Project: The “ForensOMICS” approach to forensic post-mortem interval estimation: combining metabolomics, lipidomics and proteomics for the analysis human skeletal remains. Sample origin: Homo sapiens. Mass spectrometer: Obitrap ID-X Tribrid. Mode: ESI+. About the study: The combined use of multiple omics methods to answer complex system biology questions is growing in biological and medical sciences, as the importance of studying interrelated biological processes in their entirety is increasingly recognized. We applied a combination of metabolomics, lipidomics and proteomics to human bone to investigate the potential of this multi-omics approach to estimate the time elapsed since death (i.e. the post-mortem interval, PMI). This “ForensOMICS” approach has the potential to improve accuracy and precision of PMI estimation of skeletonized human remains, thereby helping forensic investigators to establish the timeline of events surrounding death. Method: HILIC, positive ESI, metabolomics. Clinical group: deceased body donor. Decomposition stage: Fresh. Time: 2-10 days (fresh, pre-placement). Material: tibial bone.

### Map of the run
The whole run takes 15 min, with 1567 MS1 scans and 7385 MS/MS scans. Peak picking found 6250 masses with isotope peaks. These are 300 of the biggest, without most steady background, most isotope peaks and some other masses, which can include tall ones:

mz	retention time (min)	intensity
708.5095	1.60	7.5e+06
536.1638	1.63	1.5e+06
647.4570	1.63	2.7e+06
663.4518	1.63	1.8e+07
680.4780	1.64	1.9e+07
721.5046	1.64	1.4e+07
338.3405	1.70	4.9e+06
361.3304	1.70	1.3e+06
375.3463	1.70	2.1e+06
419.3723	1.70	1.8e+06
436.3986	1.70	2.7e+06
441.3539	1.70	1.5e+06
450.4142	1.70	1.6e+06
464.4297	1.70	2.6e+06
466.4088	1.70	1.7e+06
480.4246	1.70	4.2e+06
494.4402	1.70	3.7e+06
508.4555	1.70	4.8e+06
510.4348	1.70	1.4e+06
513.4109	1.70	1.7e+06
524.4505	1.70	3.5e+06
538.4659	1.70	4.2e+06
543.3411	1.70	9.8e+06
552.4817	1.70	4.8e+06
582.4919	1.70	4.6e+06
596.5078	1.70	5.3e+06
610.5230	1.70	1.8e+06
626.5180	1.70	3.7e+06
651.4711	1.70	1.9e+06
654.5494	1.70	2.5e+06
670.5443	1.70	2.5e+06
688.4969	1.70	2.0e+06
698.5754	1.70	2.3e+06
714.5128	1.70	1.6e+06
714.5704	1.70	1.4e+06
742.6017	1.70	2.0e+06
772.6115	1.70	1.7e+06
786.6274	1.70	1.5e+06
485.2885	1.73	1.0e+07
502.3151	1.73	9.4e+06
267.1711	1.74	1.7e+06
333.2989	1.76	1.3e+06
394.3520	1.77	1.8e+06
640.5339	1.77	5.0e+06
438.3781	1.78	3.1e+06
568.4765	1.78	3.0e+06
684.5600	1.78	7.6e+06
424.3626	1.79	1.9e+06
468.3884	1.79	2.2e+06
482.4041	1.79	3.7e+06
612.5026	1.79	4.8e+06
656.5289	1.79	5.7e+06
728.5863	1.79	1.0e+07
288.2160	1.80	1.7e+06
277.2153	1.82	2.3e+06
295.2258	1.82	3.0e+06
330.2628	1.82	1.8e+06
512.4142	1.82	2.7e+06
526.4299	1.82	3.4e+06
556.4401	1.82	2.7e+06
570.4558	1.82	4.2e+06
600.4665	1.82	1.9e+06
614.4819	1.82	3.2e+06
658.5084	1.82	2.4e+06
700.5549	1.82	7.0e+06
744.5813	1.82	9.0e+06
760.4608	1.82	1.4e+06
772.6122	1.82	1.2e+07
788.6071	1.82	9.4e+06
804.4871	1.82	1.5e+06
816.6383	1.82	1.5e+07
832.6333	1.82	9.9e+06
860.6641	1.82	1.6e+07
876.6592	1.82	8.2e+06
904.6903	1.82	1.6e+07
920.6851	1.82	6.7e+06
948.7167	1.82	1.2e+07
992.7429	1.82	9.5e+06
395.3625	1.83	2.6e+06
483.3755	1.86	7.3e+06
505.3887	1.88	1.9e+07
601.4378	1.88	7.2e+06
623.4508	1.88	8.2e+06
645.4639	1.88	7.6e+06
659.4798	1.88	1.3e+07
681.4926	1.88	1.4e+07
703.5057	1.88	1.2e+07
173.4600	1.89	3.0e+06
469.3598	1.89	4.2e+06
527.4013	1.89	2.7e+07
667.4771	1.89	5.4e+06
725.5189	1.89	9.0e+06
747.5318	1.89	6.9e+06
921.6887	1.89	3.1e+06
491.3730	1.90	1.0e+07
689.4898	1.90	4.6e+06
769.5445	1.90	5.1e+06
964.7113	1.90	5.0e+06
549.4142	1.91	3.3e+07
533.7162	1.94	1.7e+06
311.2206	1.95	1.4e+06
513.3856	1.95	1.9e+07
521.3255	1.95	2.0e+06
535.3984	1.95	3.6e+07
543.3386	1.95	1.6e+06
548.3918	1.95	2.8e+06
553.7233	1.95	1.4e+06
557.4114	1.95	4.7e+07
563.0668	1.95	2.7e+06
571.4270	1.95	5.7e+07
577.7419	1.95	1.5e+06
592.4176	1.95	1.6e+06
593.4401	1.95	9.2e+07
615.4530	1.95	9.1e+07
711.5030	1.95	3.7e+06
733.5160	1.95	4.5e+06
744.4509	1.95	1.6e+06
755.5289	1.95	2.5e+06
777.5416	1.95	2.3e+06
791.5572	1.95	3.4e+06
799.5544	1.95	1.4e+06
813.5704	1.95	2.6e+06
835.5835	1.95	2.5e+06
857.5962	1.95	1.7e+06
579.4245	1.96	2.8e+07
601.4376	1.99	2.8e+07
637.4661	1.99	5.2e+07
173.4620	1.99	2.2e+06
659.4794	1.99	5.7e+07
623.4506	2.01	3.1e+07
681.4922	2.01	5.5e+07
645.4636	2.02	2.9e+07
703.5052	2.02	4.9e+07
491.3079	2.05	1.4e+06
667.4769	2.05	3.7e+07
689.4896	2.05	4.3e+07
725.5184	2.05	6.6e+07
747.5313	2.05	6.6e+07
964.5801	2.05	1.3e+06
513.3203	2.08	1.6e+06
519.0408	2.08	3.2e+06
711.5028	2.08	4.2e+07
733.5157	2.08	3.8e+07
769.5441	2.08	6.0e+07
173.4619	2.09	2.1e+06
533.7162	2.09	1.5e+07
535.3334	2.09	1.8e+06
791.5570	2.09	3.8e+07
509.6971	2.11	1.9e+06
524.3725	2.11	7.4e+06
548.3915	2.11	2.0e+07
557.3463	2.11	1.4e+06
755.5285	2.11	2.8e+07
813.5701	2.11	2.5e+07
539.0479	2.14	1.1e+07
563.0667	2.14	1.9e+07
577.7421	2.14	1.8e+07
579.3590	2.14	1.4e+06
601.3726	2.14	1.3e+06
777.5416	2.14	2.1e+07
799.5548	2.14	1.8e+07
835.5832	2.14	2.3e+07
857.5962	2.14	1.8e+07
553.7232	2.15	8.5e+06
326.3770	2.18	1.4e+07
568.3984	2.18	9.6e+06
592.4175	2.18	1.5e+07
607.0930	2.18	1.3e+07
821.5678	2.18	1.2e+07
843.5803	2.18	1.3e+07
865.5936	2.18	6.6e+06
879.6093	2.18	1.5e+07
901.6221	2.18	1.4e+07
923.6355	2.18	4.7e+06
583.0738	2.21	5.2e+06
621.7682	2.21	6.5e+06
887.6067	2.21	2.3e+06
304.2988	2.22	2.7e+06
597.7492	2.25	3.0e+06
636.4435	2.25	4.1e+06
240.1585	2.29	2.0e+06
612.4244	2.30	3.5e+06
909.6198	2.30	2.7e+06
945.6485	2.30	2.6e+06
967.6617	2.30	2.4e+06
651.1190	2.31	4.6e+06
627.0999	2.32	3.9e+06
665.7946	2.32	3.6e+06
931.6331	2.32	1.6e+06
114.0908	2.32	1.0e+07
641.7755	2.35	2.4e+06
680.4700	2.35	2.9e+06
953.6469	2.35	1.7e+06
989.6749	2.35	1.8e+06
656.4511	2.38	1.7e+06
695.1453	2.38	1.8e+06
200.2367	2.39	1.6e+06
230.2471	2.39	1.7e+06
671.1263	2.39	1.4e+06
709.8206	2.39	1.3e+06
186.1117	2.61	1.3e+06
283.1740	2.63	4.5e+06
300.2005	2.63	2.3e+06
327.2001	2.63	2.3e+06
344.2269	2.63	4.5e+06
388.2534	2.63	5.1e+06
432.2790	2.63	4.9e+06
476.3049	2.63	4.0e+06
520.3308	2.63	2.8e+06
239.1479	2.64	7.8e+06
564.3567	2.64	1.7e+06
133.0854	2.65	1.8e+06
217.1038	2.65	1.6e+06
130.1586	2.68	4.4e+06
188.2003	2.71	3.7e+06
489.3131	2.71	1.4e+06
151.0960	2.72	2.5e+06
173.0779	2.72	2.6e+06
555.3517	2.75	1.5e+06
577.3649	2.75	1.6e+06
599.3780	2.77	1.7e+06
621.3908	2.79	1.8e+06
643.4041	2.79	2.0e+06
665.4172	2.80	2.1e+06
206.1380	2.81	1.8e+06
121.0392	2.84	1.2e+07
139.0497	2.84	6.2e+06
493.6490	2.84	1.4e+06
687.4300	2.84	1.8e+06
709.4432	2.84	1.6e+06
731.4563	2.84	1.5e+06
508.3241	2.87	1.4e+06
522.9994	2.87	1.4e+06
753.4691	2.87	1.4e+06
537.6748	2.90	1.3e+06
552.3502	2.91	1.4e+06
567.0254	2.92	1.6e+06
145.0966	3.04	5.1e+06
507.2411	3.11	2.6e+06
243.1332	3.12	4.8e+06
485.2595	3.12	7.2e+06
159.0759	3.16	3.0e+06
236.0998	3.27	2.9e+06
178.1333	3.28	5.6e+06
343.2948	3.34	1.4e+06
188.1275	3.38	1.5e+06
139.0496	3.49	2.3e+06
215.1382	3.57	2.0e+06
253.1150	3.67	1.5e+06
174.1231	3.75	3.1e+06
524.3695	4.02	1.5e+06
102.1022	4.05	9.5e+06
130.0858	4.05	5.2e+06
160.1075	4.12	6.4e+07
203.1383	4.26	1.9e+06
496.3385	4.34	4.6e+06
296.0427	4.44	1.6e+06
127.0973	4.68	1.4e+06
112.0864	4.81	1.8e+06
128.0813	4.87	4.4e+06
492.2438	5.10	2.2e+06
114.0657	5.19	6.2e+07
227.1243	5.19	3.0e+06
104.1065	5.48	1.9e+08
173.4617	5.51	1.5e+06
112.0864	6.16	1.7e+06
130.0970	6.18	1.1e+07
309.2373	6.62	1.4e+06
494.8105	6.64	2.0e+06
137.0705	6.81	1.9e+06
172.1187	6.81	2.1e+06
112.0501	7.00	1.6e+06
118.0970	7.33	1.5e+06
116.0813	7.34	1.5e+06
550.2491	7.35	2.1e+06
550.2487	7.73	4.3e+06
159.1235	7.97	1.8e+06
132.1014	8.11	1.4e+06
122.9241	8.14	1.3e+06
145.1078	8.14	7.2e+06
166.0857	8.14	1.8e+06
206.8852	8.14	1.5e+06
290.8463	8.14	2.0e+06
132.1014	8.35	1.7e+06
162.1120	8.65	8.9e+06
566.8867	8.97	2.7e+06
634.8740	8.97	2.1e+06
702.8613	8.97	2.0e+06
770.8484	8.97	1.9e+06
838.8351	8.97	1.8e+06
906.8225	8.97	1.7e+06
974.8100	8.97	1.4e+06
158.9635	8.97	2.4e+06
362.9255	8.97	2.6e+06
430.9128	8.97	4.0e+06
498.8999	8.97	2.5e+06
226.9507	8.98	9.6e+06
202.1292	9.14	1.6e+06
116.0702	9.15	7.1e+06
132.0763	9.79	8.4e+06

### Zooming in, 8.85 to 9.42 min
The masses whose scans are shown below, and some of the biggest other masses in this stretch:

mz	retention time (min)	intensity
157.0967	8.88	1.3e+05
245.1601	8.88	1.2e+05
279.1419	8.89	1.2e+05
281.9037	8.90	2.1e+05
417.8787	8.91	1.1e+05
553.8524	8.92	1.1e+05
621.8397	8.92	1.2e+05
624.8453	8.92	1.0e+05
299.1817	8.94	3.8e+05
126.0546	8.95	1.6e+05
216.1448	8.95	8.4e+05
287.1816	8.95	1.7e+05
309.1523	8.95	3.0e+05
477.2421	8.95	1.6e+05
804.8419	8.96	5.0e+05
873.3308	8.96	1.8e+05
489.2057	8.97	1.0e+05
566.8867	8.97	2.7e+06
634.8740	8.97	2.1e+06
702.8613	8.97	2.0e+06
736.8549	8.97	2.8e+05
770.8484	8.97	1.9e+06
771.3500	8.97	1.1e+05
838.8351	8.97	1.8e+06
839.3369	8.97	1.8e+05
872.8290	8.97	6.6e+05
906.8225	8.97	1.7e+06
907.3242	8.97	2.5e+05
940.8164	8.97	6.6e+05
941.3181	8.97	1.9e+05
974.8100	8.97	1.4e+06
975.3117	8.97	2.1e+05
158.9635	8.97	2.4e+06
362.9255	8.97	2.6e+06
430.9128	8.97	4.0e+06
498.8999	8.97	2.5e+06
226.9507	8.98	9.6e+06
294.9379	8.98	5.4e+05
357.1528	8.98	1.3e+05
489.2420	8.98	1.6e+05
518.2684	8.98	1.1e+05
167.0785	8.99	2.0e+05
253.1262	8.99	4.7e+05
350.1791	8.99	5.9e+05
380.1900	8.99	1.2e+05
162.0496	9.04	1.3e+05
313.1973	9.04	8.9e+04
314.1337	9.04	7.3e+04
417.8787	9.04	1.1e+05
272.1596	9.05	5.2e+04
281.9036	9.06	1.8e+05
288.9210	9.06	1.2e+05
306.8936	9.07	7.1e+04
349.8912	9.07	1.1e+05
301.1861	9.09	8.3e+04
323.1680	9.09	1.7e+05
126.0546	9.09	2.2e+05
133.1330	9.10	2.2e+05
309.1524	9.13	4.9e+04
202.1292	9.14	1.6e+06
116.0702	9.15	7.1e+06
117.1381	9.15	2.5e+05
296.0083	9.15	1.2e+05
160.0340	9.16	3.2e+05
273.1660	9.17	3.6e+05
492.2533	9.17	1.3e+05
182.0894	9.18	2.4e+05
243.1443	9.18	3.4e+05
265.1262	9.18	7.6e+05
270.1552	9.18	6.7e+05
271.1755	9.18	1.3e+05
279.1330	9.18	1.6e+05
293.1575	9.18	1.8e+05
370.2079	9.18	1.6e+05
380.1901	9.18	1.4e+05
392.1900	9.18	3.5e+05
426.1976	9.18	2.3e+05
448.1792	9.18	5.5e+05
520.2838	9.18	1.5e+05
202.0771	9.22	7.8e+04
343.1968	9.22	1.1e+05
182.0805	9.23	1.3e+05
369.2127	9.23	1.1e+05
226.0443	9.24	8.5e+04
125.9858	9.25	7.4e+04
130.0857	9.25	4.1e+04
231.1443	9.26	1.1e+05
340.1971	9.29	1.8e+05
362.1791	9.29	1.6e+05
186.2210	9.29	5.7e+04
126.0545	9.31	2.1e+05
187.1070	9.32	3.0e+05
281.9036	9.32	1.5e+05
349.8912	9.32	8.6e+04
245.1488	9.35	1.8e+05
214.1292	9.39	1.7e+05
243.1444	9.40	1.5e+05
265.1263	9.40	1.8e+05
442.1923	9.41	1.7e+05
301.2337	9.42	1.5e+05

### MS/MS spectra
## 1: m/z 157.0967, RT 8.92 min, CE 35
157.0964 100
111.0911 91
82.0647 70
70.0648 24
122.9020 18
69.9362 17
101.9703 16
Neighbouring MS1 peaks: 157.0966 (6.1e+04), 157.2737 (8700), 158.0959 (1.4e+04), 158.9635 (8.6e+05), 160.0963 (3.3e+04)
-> Ion formula C7H13N2O2+; adduct and structure open. Possibly formed in the source. Estimated probability 0.99.
Peak formulas, by exact mass:
157.0964 = C7H13N2O2+ precursor
111.0911 = C6H11N2+ (loss of CH2O2)
82.0647 = C5H8N+ (loss of C2H5NO2)
70.0648 = C4H8N+ (loss of C3H5NO2)

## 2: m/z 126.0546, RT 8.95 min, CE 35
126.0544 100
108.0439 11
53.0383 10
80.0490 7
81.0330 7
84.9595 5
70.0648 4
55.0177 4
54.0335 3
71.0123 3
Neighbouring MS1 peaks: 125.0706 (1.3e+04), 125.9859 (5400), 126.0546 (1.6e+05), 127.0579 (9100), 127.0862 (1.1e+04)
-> Ion formula C6H8NO2+; adduct and structure open. Estimated probability 1.00.
Peak formulas, by exact mass:
126.0544 = C6H8NO2+ precursor
108.0439 = C6H6NO+ (loss of H2O)
81.0330 = C5H5O+ (loss of CH3NO)
80.0490 = C5H6N+ (loss of CH2O2)
71.0123 = C3H3O2+ (loss of C3H5N)
70.0648 = C4H8N+ (loss of C2O2)
55.0177 = C3H3O+ (loss of C3H5NO)
54.0335 = C3H4N+ (loss of C3H4O2)
53.0383 = C4H5+ (loss of C2H3NO2)

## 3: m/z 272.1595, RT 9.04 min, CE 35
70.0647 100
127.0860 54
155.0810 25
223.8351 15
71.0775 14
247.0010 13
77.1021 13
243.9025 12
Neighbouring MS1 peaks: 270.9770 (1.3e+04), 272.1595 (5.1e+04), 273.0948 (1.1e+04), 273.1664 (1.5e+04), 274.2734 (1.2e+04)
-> C12H22N3O4+; most likely C12H21N3O4 as [M+H]+. No structure assigned. Estimated probability 0.96.
Peak formulas, by exact mass:
155.0810 = C7H11N2O2+
127.0860 = C6H11N2O+
70.0647 = C4H8N+
Ranked candidates for C12H21N3O4 [M+H]+:
0.25 Gly-Pro-Val, CC(C)C(NC(=O)C1CCCN1C(=O)CN)C(=O)O
0.75 none of these

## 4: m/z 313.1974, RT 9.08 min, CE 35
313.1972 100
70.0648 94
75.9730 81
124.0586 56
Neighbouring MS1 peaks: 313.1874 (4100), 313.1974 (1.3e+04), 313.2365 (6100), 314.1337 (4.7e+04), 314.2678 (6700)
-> C13H25N6O3+; most likely C13H24N6O3 as [M+H]+. No structure assigned. Estimated probability 0.89. Class: Carboxylic acids and derivatives. This scan alone may not settle the call.
Peak formulas, by exact mass:
313.1972 = C13H25N6O3+ precursor
70.0648 = C4H8N+
Ranked candidates for C13H24N6O3 [M+H]+:
0.17 NC(=O)C1CCCN1C(=O)CNC(=O)CCCCN=C(N)N (in silico)
0.83 none of these

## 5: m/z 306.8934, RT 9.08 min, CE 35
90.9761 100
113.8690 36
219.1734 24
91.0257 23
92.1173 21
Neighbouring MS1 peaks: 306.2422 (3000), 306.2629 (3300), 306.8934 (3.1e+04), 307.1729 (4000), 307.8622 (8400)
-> Reads as inorganic or metal-containing ion. This scan alone may not settle the call. Estimated probability 0.78.

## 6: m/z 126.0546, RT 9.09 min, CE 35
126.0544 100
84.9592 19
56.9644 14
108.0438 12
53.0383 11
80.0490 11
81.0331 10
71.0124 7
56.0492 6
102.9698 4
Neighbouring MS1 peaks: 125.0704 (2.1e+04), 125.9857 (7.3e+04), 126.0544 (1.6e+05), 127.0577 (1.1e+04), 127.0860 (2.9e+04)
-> C6H8NO2+; most likely C6H7NO2 as [M+H]+. No structure assigned. Estimated probability 0.79.
Peak formulas, by exact mass:
126.0544 = C6H8NO2+ precursor
108.0438 = C6H6NO+ (loss of H2O)
81.0331 = C5H5O+ (loss of CH3NO)
80.0490 = C5H6N+ (loss of CH2O2)
71.0124 = C3H3O2+ (loss of C3H5N)
56.0492 = C3H6N+ (loss of C3H2O2)
53.0383 = C4H5+ (loss of C2H3NO2)
Ranked candidates for C6H7NO2 [M+H]+:
0.09 7-methyl-4H-1,4-oxazepin-5-one, CC1=CC(=O)NC=CO1
0.06 2-methyl-4H-1,4-oxazepin-5-one, CC1=CNC(=O)C=CO1
0.04 Cc1occc(=O)c1N (in silico)
0.03 2-methyl-1,4-oxazepin-6-ol, CC1=CN=CC(O)=CO1
0.03 Cc1c(N)occc1=O (in silico)
0.75 none of these

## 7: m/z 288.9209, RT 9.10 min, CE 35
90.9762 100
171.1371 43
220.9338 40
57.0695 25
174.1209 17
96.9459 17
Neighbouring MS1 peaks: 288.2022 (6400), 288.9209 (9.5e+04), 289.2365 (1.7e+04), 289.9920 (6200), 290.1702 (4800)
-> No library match. No confident formula.

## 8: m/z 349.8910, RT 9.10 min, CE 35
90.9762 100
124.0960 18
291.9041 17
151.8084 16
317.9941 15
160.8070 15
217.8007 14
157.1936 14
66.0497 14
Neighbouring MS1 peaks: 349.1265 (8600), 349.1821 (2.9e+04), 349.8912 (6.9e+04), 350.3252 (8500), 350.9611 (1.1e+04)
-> Reads as inorganic or metal-containing ion. Estimated probability 0.65.

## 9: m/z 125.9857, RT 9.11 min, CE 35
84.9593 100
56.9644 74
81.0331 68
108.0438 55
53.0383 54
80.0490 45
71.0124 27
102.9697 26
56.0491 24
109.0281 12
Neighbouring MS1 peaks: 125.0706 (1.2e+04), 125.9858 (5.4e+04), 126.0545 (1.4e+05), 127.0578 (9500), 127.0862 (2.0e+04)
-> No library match. No confident formula. The spectrum may be mixed.

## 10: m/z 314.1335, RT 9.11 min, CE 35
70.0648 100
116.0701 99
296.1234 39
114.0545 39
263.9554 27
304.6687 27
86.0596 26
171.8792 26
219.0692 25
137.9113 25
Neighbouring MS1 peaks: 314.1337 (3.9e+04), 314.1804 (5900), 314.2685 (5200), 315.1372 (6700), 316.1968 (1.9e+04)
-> Best ion formula, uncertain: C13H20N3O6+. This scan alone may not settle the call. Estimated probability 0.72.
Peak formulas, by exact mass:
296.1234 = C13H18N3O5+ (loss of H2O)
116.0701 = C5H10NO2+
114.0545 = C5H8NO2+
86.0596 = C4H8NO+
70.0648 = C4H8N+

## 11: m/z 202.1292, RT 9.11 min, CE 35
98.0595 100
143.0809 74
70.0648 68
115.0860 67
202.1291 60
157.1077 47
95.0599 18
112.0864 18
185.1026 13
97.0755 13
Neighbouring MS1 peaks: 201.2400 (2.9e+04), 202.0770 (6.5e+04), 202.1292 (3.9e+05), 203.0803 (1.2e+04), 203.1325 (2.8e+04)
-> C7H16N5O2+; most likely C7H15N5O2 as [M+H]+. No structure assigned. Estimated probability 0.99. Class: Carboxylic acids and derivatives.
Peak formulas, by exact mass:
202.1291 = C7H16N5O2+ precursor
185.1026 = C7H13N4O2+ (loss of NH3)
157.1077 = C6H13N4O+ (loss of CH3NO)
143.0809 = C6H11N2O2+ (loss of CH5N3)
115.0860 = C5H11N2O+ (loss of C2H5N3O)
112.0864 = C5H10N3+ (loss of C2H6N2O2)
98.0595 = C5H8NO+
97.0755 = C5H9N2+
95.0599 = C5H7N2+
70.0648 = C4H8N+
Ranked candidates for C7H15N5O2 [M+H]+:
0.08 NC(N)=NCCCC(N)C(=O)NC=O (in silico)
0.07 5-(diaminomethylideneamino)-2-formamidopentanamide, NC(=O)C(CCCN=C(N)N)NC=O (in silico)
0.03 2-(diaminomethylideneamino)-5-formamidopentanamide, NC(=O)C(CCCNC=O)N=C(N)N
0.82 none of these

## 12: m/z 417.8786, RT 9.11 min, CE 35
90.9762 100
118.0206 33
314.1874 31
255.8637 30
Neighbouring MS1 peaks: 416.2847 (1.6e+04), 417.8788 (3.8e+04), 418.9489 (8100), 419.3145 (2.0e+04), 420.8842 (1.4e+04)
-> Reads as inorganic or metal-containing ion. This scan alone may not settle the call. Estimated probability 0.78.

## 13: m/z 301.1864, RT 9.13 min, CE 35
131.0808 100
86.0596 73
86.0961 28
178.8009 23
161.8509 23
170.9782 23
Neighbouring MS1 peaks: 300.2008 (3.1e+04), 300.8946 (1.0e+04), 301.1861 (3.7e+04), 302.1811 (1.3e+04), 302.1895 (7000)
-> C13H25N4O4+; most likely C13H24N4O4 as [M+H]+. No structure assigned. Estimated probability 0.93. Class: Carboxylic acids and derivatives. This scan alone may not settle the call.
Peak formulas, by exact mass:
131.0808 = C5H11N2O2+
86.0961 = C5H12N+
86.0596 = C4H8NO+
Ranked candidates for C13H24N4O4 [M+H]+:
0.13 CC(C)CC(N)C(=O)NCC(=O)N1CC(O)CC1C(N)=O (in silico)
0.07 CCC(C)C(N)C(=O)NCC(=O)N1CC(O)CC1C(N)=O (in silico)
0.80 none of these

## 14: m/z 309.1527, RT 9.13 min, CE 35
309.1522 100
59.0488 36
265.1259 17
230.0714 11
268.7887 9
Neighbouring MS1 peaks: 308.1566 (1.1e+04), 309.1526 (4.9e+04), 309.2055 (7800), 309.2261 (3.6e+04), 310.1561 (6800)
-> C12H22N4NaO4+; most likely C12H22N4O4 as [M+Na]+. No structure assigned. This scan alone may not settle the call. Estimated probability 0.79. The spectrum may be mixed.
Peak formulas, by exact mass:
309.1522 = C12H22N4NaO4+ precursor
265.1259 = C10H18N4NaO3+ (loss of C2H4O)
59.0488 = C3H7O+

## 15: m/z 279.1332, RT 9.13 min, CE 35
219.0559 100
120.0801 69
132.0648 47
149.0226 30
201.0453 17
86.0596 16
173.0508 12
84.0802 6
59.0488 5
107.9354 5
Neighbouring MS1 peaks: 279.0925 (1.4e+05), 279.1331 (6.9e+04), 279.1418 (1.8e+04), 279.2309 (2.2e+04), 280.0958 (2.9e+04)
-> C14H19N2O4+; most likely C14H18N2O4 as [M+H]+. No structure assigned. Estimated probability 0.83. Class: Carboxylic acids and derivatives. The spectrum may be mixed.
Peak formulas, by exact mass:
149.0226 = C8H5O3+
132.0648 = C5H10NO3+
120.0801 = C8H10N+
86.0596 = C4H8NO+
84.0802 = C5H10N+
59.0488 = C3H7O+
Ranked candidates for C14H18N2O4 [M+H]+:
0.56 NC(Cc1ccccc1)C(=O)N1CC(O)CC1C(=O)O
0.44 none of these

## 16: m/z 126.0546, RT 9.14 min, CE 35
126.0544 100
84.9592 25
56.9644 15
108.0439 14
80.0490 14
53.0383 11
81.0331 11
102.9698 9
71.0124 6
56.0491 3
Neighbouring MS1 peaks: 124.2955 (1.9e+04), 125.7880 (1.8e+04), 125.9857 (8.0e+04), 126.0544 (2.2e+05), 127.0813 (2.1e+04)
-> Ion formula C6H8NO2+; adduct and structure open. Possibly formed in the source. Estimated probability 0.98.
Peak formulas, by exact mass:
126.0544 = C6H8NO2+ precursor
108.0439 = C6H6NO+ (loss of H2O)
81.0331 = C5H5O+ (loss of CH3NO)
80.0490 = C5H6N+ (loss of CH2O2)
71.0124 = C3H3O2+ (loss of C3H5N)
56.0491 = C3H6N+ (loss of C3H2O2)
53.0383 = C4H5+ (loss of C2H3NO2)

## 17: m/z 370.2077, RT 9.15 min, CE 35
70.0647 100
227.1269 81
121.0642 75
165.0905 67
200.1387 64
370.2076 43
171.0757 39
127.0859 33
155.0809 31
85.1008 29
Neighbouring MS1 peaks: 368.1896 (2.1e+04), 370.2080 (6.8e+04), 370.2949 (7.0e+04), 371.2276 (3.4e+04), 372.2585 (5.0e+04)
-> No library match. No confident formula. The spectrum may be mixed.

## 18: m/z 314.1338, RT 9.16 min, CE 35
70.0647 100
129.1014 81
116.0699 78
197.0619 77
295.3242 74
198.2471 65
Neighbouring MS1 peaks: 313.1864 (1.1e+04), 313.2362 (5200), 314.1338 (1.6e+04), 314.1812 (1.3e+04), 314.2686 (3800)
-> Best ion formula, uncertain: C13H20N3O6+. This scan alone may not settle the call. Estimated probability 0.72. The spectrum may be mixed.
Peak formulas, by exact mass:
129.1014 = C6H13N2O+
116.0699 = C5H10NO2+
70.0647 = C4H8N+

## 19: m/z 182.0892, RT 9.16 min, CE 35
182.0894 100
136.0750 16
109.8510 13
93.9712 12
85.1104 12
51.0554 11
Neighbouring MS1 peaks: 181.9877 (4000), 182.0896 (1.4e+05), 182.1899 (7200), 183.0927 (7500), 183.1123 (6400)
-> Ion formula C6H13N3NaO2+; adduct and structure open. This ion alone may not settle the call.

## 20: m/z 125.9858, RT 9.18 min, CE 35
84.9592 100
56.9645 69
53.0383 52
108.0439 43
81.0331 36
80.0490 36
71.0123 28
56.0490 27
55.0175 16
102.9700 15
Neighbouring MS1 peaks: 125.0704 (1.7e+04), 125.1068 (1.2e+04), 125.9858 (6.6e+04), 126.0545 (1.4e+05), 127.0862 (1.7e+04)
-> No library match. No confident formula. The spectrum may be mixed.

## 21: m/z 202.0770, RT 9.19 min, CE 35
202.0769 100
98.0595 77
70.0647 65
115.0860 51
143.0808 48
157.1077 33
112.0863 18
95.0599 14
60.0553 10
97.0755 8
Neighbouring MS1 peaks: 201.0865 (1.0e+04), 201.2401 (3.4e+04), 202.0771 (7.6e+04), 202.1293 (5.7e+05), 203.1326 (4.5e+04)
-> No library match. No confident formula. The spectrum may be mixed.

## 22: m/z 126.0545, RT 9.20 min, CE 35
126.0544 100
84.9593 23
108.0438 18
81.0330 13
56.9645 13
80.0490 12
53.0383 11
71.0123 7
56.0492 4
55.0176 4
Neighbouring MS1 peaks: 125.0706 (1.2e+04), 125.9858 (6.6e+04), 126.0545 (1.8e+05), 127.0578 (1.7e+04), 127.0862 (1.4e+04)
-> Ion formula C6H8NO2+; adduct and structure open. Possibly formed in the source. Estimated probability 0.98.
Peak formulas, by exact mass:
126.0544 = C6H8NO2+ precursor
108.0438 = C6H6NO+ (loss of H2O)
81.0330 = C5H5O+ (loss of CH3NO)
80.0490 = C5H6N+ (loss of CH2O2)
71.0123 = C3H3O2+ (loss of C3H5N)
56.0492 = C3H6N+ (loss of C3H2O2)
55.0176 = C3H3O+ (loss of C3H5NO)
53.0383 = C4H5+ (loss of C2H3NO2)

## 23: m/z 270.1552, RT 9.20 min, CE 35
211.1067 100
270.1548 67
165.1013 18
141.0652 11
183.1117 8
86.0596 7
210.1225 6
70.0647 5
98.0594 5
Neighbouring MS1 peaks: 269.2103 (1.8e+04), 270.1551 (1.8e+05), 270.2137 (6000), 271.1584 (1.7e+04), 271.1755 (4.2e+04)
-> C11H20N5O3+; most likely C11H19N5O3 as [M+H]+. No structure assigned. Estimated probability 0.96. Class: Carboxylic acids and derivatives.
Peak formulas, by exact mass:
270.1548 = C11H20N5O3+ precursor
211.1067 = C10H15N2O3+ (loss of CH5N3)
210.1225 = C10H16N3O2+ (loss of CH4N2O)
183.1117 = C9H15N2O2+ (loss of C2H5N3O)
165.1013 = C9H13N2O+
141.0652 = C6H9N2O2+
98.0594 = C5H8NO+
86.0596 = C4H8NO+
70.0647 = C4H8N+
Ranked candidates for C11H19N5O3 [M+H]+:
0.20 N=C(N)NCCCC1NC(=O)C2CC(O)CN2C1=O (in silico)
0.80 none of these

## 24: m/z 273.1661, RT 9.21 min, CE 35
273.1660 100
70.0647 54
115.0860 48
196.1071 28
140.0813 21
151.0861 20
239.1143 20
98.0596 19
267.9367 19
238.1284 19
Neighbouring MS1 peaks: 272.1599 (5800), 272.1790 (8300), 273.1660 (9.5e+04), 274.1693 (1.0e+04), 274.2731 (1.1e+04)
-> C10H21N6O3+; most likely C10H20N6O3 as [M+H]+. No structure assigned. Estimated probability 0.94. Class: Carboxylic acids and derivatives.
Peak formulas, by exact mass:
273.1660 = C10H21N6O3+ precursor
238.1284 = C10H16N5O2+ (loss of H2O + NH3)
196.1071 = C9H14N3O2+ (loss of CH7N3O)
151.0861 = C8H11N2O+
140.0813 = C6H10N3O+
115.0860 = C5H11N2O+
98.0596 = C5H8NO+
70.0647 = C4H8N+

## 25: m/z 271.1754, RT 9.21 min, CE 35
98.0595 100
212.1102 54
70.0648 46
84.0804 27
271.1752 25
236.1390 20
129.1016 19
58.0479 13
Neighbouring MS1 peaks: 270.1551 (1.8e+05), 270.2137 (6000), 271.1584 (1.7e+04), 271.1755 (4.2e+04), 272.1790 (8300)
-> C12H23N4O3+; most likely C12H22N4O3 as [M+H]+. No structure assigned. Estimated probability 0.80.
Peak formulas, by exact mass:
271.1752 = C12H23N4O3+ precursor
236.1390 = C12H18N3O2+ (loss of H2O + NH3)
129.1016 = C6H13N2O+
98.0595 = C5H8NO+
84.0804 = C5H10N+
70.0648 = C4H8N+
Ranked candidates for C12H22N4O3 [M+H]+:
0.20 NCCCCC(NC(=O)C1CCCN1C=O)C(N)=O (in silico)
0.80 none of these

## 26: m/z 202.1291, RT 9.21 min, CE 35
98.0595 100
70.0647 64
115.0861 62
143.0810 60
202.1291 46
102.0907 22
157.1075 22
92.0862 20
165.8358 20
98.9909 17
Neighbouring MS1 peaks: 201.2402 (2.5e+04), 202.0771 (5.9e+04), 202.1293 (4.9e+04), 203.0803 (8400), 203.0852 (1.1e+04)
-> C7H16N5O2+; most likely C7H15N5O2 as [M+H]+. No structure assigned. Estimated probability 0.94. Class: Carboxylic acids and derivatives.
Peak formulas, by exact mass:
202.1291 = C7H16N5O2+ precursor
157.1075 = C6H13N4O+ (loss of CH3NO)
143.0810 = C6H11N2O2+ (loss of CH5N3)
115.0861 = C5H11N2O+ (loss of C2H5N3O)
102.0907 = C5H12NO+
98.0595 = C5H8NO+
70.0647 = C4H8N+
Ranked candidates for C7H15N5O2 [M+H]+:
0.08 NC(N)=NCCCC(N)C(=O)NC=O (in silico)
0.07 5-(diaminomethylideneamino)-2-formamidopentanamide, NC(=O)C(CCCN=C(N)N)NC=O (in silico)
0.03 2-(diaminomethylideneamino)-5-formamidopentanamide, NC(=O)C(CCCNC=O)N=C(N)N
0.82 none of these

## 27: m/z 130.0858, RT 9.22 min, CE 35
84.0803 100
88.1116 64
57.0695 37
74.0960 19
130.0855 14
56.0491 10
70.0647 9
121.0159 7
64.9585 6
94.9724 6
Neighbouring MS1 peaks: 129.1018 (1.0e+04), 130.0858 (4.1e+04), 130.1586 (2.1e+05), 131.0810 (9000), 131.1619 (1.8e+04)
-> C6H12NO2+; most likely C6H11NO2 as [M+H]+. No structure assigned. Estimated probability 0.93.
Peak formulas, by exact mass:
130.0855 = C6H12NO2+ precursor
84.0803 = C5H10N+ (loss of CH2O2)
74.0960 = C4H12N+ (loss of C2O2)
70.0647 = C4H8N+ (loss of C2H4O2)
57.0695 = C4H9+ (loss of C2H3NO2)
56.0491 = C3H6N+ (loss of C3H6O2)
Ranked candidates for C6H11NO2 [M+H]+:
0.04 2-iminohexanoic acid, CCCCC(=N)C(=O)O
0.04 2-imino-3-methylpentanoic acid, CCC(C)C(=N)C(=O)O
0.03 Pipecolic acid, O=C(O)C1CCCCN1
0.89 none of these

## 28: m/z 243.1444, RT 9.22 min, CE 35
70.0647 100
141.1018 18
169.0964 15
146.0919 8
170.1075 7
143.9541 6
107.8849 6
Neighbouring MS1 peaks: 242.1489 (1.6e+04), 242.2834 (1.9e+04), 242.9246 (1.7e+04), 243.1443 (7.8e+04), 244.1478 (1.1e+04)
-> C10H19N4O3+; most likely C10H18N4O3 as [M+H]+. No structure assigned. Estimated probability 0.99. Class: Carboxylic acids and derivatives.
Peak formulas, by exact mass:
169.0964 = C8H13N2O2+ (loss of C2H6N2O)
146.0919 = C5H12N3O2+ (loss of C5H7NO)
141.1018 = C7H13N2O+
70.0647 = C4H8N+
Ranked candidates for C10H18N4O3 [M+H]+:
0.23 CC(NC(=O)C1CCCN1)C(=O)NCC(N)=O (in silico)
0.77 none of these

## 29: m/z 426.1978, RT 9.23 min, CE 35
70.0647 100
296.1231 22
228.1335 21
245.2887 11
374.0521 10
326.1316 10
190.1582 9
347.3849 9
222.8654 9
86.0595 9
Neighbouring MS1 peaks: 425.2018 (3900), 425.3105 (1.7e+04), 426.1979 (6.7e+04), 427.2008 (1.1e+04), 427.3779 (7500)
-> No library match. No confident formula.

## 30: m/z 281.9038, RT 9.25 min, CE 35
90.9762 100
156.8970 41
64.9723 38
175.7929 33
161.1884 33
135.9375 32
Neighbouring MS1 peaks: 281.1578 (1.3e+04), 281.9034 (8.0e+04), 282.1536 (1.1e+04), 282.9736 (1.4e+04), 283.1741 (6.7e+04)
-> Reads as inorganic or metal-containing ion. Estimated probability 0.65.

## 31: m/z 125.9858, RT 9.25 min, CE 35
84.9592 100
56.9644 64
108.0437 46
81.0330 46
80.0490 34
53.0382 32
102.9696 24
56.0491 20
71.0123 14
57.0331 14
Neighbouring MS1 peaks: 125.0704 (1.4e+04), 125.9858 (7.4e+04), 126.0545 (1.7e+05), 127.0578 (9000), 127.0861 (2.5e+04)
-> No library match. No confident formula. The spectrum may be mixed.

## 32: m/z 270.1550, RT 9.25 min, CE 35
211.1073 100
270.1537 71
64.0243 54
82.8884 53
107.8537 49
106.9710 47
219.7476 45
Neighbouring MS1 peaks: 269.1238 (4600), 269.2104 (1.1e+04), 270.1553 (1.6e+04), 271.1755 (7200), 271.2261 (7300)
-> Ion formula C11H20N5O3+; adduct and structure open. This scan alone may not settle the call. Much of the strong signal is not assigned to this ion.

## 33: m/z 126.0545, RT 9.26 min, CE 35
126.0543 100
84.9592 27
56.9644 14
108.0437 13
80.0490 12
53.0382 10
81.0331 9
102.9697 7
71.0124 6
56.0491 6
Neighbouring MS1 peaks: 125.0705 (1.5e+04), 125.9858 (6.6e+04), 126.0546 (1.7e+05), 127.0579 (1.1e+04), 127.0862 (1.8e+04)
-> Ion formula C6H8NO2+; adduct and structure open. Possibly formed in the source. Estimated probability 0.98.
Peak formulas, by exact mass:
126.0543 = C6H8NO2+ precursor
108.0437 = C6H6NO+ (loss of H2O)
81.0331 = C5H5O+ (loss of CH3NO)
80.0490 = C5H6N+ (loss of CH2O2)
71.0124 = C3H3O2+ (loss of C3H5N)
56.0491 = C3H6N+ (loss of C3H2O2)
53.0382 = C4H5+ (loss of C2H3NO2)

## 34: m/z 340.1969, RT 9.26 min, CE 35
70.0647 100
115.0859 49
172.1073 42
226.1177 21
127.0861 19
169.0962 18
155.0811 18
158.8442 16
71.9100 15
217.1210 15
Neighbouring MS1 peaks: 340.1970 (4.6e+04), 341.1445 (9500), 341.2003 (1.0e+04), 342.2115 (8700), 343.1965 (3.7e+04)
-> C15H26N5O4+; most likely C15H25N5O4 as [M+H]+. No structure assigned. Estimated probability 0.96. Class: Polypeptides.
Peak formulas, by exact mass:
226.1177 = C10H16N3O3+
172.1073 = C7H14N3O2+
169.0962 = C8H13N2O2+
155.0811 = C7H11N2O2+
127.0861 = C6H11N2O+
115.0859 = C5H11N2O+
70.0647 = C4H8N+
Ranked candidates for C15H25N5O4 [M+H]+:
0.15 CC(NC(=O)C1CCCN1)C(=O)NCC(=O)N1CCCC1C(N)=O (in silico)
0.85 none of these

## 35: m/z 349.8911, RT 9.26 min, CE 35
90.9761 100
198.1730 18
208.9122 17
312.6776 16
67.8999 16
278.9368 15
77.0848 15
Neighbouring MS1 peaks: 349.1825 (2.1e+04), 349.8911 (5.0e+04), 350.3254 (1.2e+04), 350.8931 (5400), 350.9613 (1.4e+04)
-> Reads as inorganic or metal-containing ion. Estimated probability 0.65.

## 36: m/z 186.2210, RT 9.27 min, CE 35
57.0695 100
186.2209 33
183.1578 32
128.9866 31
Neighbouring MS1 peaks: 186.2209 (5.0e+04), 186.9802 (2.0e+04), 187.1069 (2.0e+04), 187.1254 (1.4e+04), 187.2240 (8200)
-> Ion formula C12H28N+; adduct and structure open. Estimated probability 1.00. Class: Organonitrogen compounds.
Peak formulas, by exact mass:
186.2209 = C12H28N+ precursor
57.0695 = C4H9+

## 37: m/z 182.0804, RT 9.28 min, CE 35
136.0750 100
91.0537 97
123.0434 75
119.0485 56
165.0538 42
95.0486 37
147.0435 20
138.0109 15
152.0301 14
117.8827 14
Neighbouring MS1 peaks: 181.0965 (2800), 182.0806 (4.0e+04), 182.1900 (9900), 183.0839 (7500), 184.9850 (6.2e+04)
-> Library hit: Tyrosine; C9H11NO3; [M+H]+; NC(Cc1ccc(O)cc1)C(=O)O. Compound class: Carboxylic acids and derivatives.
Peak formulas, by exact mass:
165.0538 = C9H9O3+ (loss of NH3)
147.0435 = C9H7O2+ (loss of H2O + NH3)
136.0750 = C8H10NO+ (loss of CH2O2)
123.0434 = C7H7O2+ (loss of C2H5NO)
119.0485 = C8H7O+ (loss of CH5NO2)
95.0486 = C6H7O+ (loss of C3H5NO2)
91.0537 = C7H7+ (loss of C2H5NO3)

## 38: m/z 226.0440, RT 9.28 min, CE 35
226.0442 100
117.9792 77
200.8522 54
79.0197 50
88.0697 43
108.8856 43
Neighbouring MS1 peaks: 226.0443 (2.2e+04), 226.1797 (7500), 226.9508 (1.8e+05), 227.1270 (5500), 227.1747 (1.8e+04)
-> Elutes with scan 37, and together they fit one molecule, C9H11NO3, as [M+H]+ there and [M+2Na-H]+ here. Without that clue: Reads as inorganic or metal-containing ion. Estimated probability 0.65.

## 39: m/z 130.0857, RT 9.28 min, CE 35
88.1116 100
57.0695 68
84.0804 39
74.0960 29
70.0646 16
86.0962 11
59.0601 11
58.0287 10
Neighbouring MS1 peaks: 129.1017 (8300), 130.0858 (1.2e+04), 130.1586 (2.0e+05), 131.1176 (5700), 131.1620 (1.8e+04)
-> C6H12NO2+; most likely C6H11NO2 as [M+H]+. No structure assigned. This scan alone may not settle the call. Estimated probability 0.88. The spectrum may be mixed.
Peak formulas, by exact mass:
86.0962 = C5H12N+ (loss of CO2)
84.0804 = C5H10N+ (loss of CH2O2)
74.0960 = C4H12N+ (loss of C2O2)
70.0646 = C4H8N+ (loss of C2H4O2)
58.0287 = C2H4NO+ (loss of C4H8O)
57.0695 = C4H9+ (loss of C2H3NO2)
Ranked candidates for C6H11NO2 [M+H]+:
0.04 2-iminohexanoic acid, CCCCC(=N)C(=O)O
0.03 2-imino-3-methylpentanoic acid, CCC(C)C(=N)C(=O)O
0.03 Pipecolic acid, O=C(O)C1CCCCN1
0.90 none of these

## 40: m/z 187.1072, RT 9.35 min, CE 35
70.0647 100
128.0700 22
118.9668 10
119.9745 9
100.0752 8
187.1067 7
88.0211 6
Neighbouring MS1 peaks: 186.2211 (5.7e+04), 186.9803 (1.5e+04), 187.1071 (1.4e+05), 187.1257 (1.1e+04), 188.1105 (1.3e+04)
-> C8H15N2O3+; most likely C8H14N2O3 as [M+H]+. No structure assigned. Estimated probability 0.93.
Peak formulas, by exact mass:
187.1067 = C8H15N2O3+ precursor
128.0700 = C6H10NO2+ (loss of C2H5NO)
100.0752 = C5H10NO+ (loss of C3H5NO2)
70.0647 = C4H8N+
Ranked candidates for C8H14N2O3 [M+H]+:
0.38 H-pro-ala-oh, CC(NC(=O)C1CCCN1)C(=O)O
0.04 Alanyl-proline, CC(N)C(=O)N1CCCC1C(=O)O
0.58 none of these

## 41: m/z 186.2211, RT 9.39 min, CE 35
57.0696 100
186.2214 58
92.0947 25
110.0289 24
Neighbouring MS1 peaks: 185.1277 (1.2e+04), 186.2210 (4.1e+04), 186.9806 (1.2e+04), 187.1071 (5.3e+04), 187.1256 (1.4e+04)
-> Ion formula C12H28N+; adduct and structure open. Estimated probability 1.00. Class: Organonitrogen compounds.
Peak formulas, by exact mass:
186.2214 = C12H28N+ precursor
57.0696 = C4H9+

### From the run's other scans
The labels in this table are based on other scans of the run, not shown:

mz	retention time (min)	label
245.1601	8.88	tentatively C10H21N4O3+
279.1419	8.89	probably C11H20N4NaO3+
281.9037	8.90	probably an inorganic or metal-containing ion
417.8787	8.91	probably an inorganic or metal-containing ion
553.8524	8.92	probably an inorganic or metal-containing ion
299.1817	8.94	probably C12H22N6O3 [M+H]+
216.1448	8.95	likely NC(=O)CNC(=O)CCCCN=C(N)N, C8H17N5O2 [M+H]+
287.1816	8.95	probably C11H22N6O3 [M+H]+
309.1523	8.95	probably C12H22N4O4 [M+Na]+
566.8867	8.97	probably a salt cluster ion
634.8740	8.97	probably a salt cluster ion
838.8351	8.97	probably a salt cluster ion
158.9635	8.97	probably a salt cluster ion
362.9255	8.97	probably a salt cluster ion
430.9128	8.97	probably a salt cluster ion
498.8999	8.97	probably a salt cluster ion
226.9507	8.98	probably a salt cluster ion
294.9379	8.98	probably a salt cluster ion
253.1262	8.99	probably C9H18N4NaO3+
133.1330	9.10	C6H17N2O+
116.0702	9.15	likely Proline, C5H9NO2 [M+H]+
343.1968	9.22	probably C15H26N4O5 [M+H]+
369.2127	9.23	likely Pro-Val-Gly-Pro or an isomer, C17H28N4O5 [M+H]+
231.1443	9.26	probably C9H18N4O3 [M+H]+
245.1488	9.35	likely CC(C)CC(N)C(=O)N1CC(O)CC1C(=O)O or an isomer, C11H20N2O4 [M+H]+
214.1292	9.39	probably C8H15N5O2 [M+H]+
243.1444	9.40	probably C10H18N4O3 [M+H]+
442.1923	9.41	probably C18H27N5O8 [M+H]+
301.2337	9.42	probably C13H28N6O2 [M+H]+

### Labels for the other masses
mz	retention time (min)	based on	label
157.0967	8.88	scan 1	C7H13N2O2+
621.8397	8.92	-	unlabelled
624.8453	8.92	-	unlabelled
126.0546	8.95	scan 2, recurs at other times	C6H8NO2+ (perhaps background, or a peak's tail)
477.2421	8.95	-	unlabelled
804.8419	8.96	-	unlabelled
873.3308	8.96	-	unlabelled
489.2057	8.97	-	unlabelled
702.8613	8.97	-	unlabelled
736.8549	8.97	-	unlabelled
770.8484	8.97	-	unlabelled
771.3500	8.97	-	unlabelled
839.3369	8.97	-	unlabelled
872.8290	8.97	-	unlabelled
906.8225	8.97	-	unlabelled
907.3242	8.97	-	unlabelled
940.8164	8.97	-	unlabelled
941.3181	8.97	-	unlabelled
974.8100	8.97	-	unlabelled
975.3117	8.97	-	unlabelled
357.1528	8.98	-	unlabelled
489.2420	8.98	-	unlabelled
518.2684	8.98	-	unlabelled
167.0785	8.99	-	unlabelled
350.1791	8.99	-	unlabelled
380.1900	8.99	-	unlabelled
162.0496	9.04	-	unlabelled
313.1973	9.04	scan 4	probably C13H24N6O3 [M+H]+
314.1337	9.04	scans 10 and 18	tentatively C13H20N3O6+
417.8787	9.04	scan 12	probably an inorganic or metal-containing ion
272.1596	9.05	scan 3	probably C12H21N3O4 [M+H]+
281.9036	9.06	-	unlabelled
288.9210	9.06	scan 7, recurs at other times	unlabelled (perhaps background, or a peak's tail)
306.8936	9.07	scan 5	probably an inorganic or metal-containing ion
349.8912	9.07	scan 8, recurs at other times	probably an inorganic or metal-containing ion (perhaps background, or a peak's tail)
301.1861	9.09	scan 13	probably C13H24N4O4 [M+H]+
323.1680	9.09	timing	probably [M+Na]+ of the molecule that gives 301.1861 (C13H24N4O4)
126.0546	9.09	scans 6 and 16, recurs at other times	probably C6H7NO2 [M+H]+ (perhaps background, or a peak's tail)
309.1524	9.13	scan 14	probably C12H22N4O4 [M+Na]+ (the spectrum may be mixed)
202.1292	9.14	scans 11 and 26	probably C7H15N5O2 [M+H]+
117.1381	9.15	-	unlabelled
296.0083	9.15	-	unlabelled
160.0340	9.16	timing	probably [M+2Na-H]+ of the molecule that gives 116.0702 (likely Proline)
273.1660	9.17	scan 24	probably C10H20N6O3 [M+H]+
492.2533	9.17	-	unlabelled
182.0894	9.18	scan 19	probably C6H13N3NaO2+
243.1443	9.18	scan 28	probably C10H18N4O3 [M+H]+
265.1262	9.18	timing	probably [M+Na]+ of the molecule that gives 243.1443 (C10H18N4O3)
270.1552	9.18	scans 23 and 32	probably C11H19N5O3 [M+H]+
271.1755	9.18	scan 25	probably C12H22N4O3 [M+H]+
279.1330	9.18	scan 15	probably C14H18N2O4 [M+H]+ (the spectrum may be mixed)
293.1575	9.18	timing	probably [M+Na]+ of the molecule that gives 271.1755 (C12H22N4O3)
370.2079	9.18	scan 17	unlabelled
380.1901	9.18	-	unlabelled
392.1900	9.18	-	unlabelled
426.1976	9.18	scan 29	unlabelled
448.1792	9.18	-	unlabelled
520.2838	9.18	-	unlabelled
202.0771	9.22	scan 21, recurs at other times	unlabelled (perhaps background, or a peak's tail)
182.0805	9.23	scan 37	putatively Tyrosine, C9H11NO3 [M+H]+
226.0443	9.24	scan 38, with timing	probably [M+2Na-H]+ of the molecule that gives 182.0805 (putatively Tyrosine)
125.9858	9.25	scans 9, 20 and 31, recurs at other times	unlabelled (perhaps background, or a peak's tail)
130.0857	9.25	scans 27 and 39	probably C6H11NO2 [M+H]+
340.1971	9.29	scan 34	probably C15H25N5O4 [M+H]+
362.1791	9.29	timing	probably [M+Na]+ of the molecule that gives 340.1971 (C15H25N5O4)
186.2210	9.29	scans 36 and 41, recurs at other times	C12H28N+ (perhaps background, or a peak's tail)
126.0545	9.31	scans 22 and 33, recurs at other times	C6H8NO2+ (perhaps background, or a peak's tail)
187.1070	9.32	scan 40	probably C8H14N2O3 [M+H]+
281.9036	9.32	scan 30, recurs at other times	probably an inorganic or metal-containing ion (perhaps background, or a peak's tail)
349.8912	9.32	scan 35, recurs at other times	probably an inorganic or metal-containing ion (perhaps background, or a peak's tail)
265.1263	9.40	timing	probably [M+Na]+ of the molecule that gives 243.1444 (C10H18N4O3)

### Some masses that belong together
- At 9.09 min, 2 masses probably come from one molecule, C13H24N4O4: 301.1861 [M+H]+ and 323.1680 [M+Na]+.
- At 9.15 min, 2 masses probably come from one molecule, likely Proline (C5H9NO2): 116.0702 [M+H]+ and 160.0340 [M+2Na-H]+.
- At 9.18 min, 2 masses probably come from one molecule, C10H18N4O3: 243.1443 [M+H]+ and 265.1262 [M+Na]+.
- At 9.18 min, 2 masses probably come from one molecule, C12H22N4O3: 271.1755 [M+H]+ and 293.1575 [M+Na]+.
- At 9.23 min, 2 masses probably come from one molecule, putatively Tyrosine (C9H11NO3): 182.0805 [M+H]+ and 226.0443 [M+2Na-H]+.
- At 9.29 min, 2 masses probably come from one molecule, C15H25N5O4: 340.1971 [M+H]+ and 362.1791 [M+Na]+.
- At 9.40 min, 2 masses probably come from one molecule, C10H18N4O3: 243.1444 [M+H]+ and 265.1263 [M+Na]+.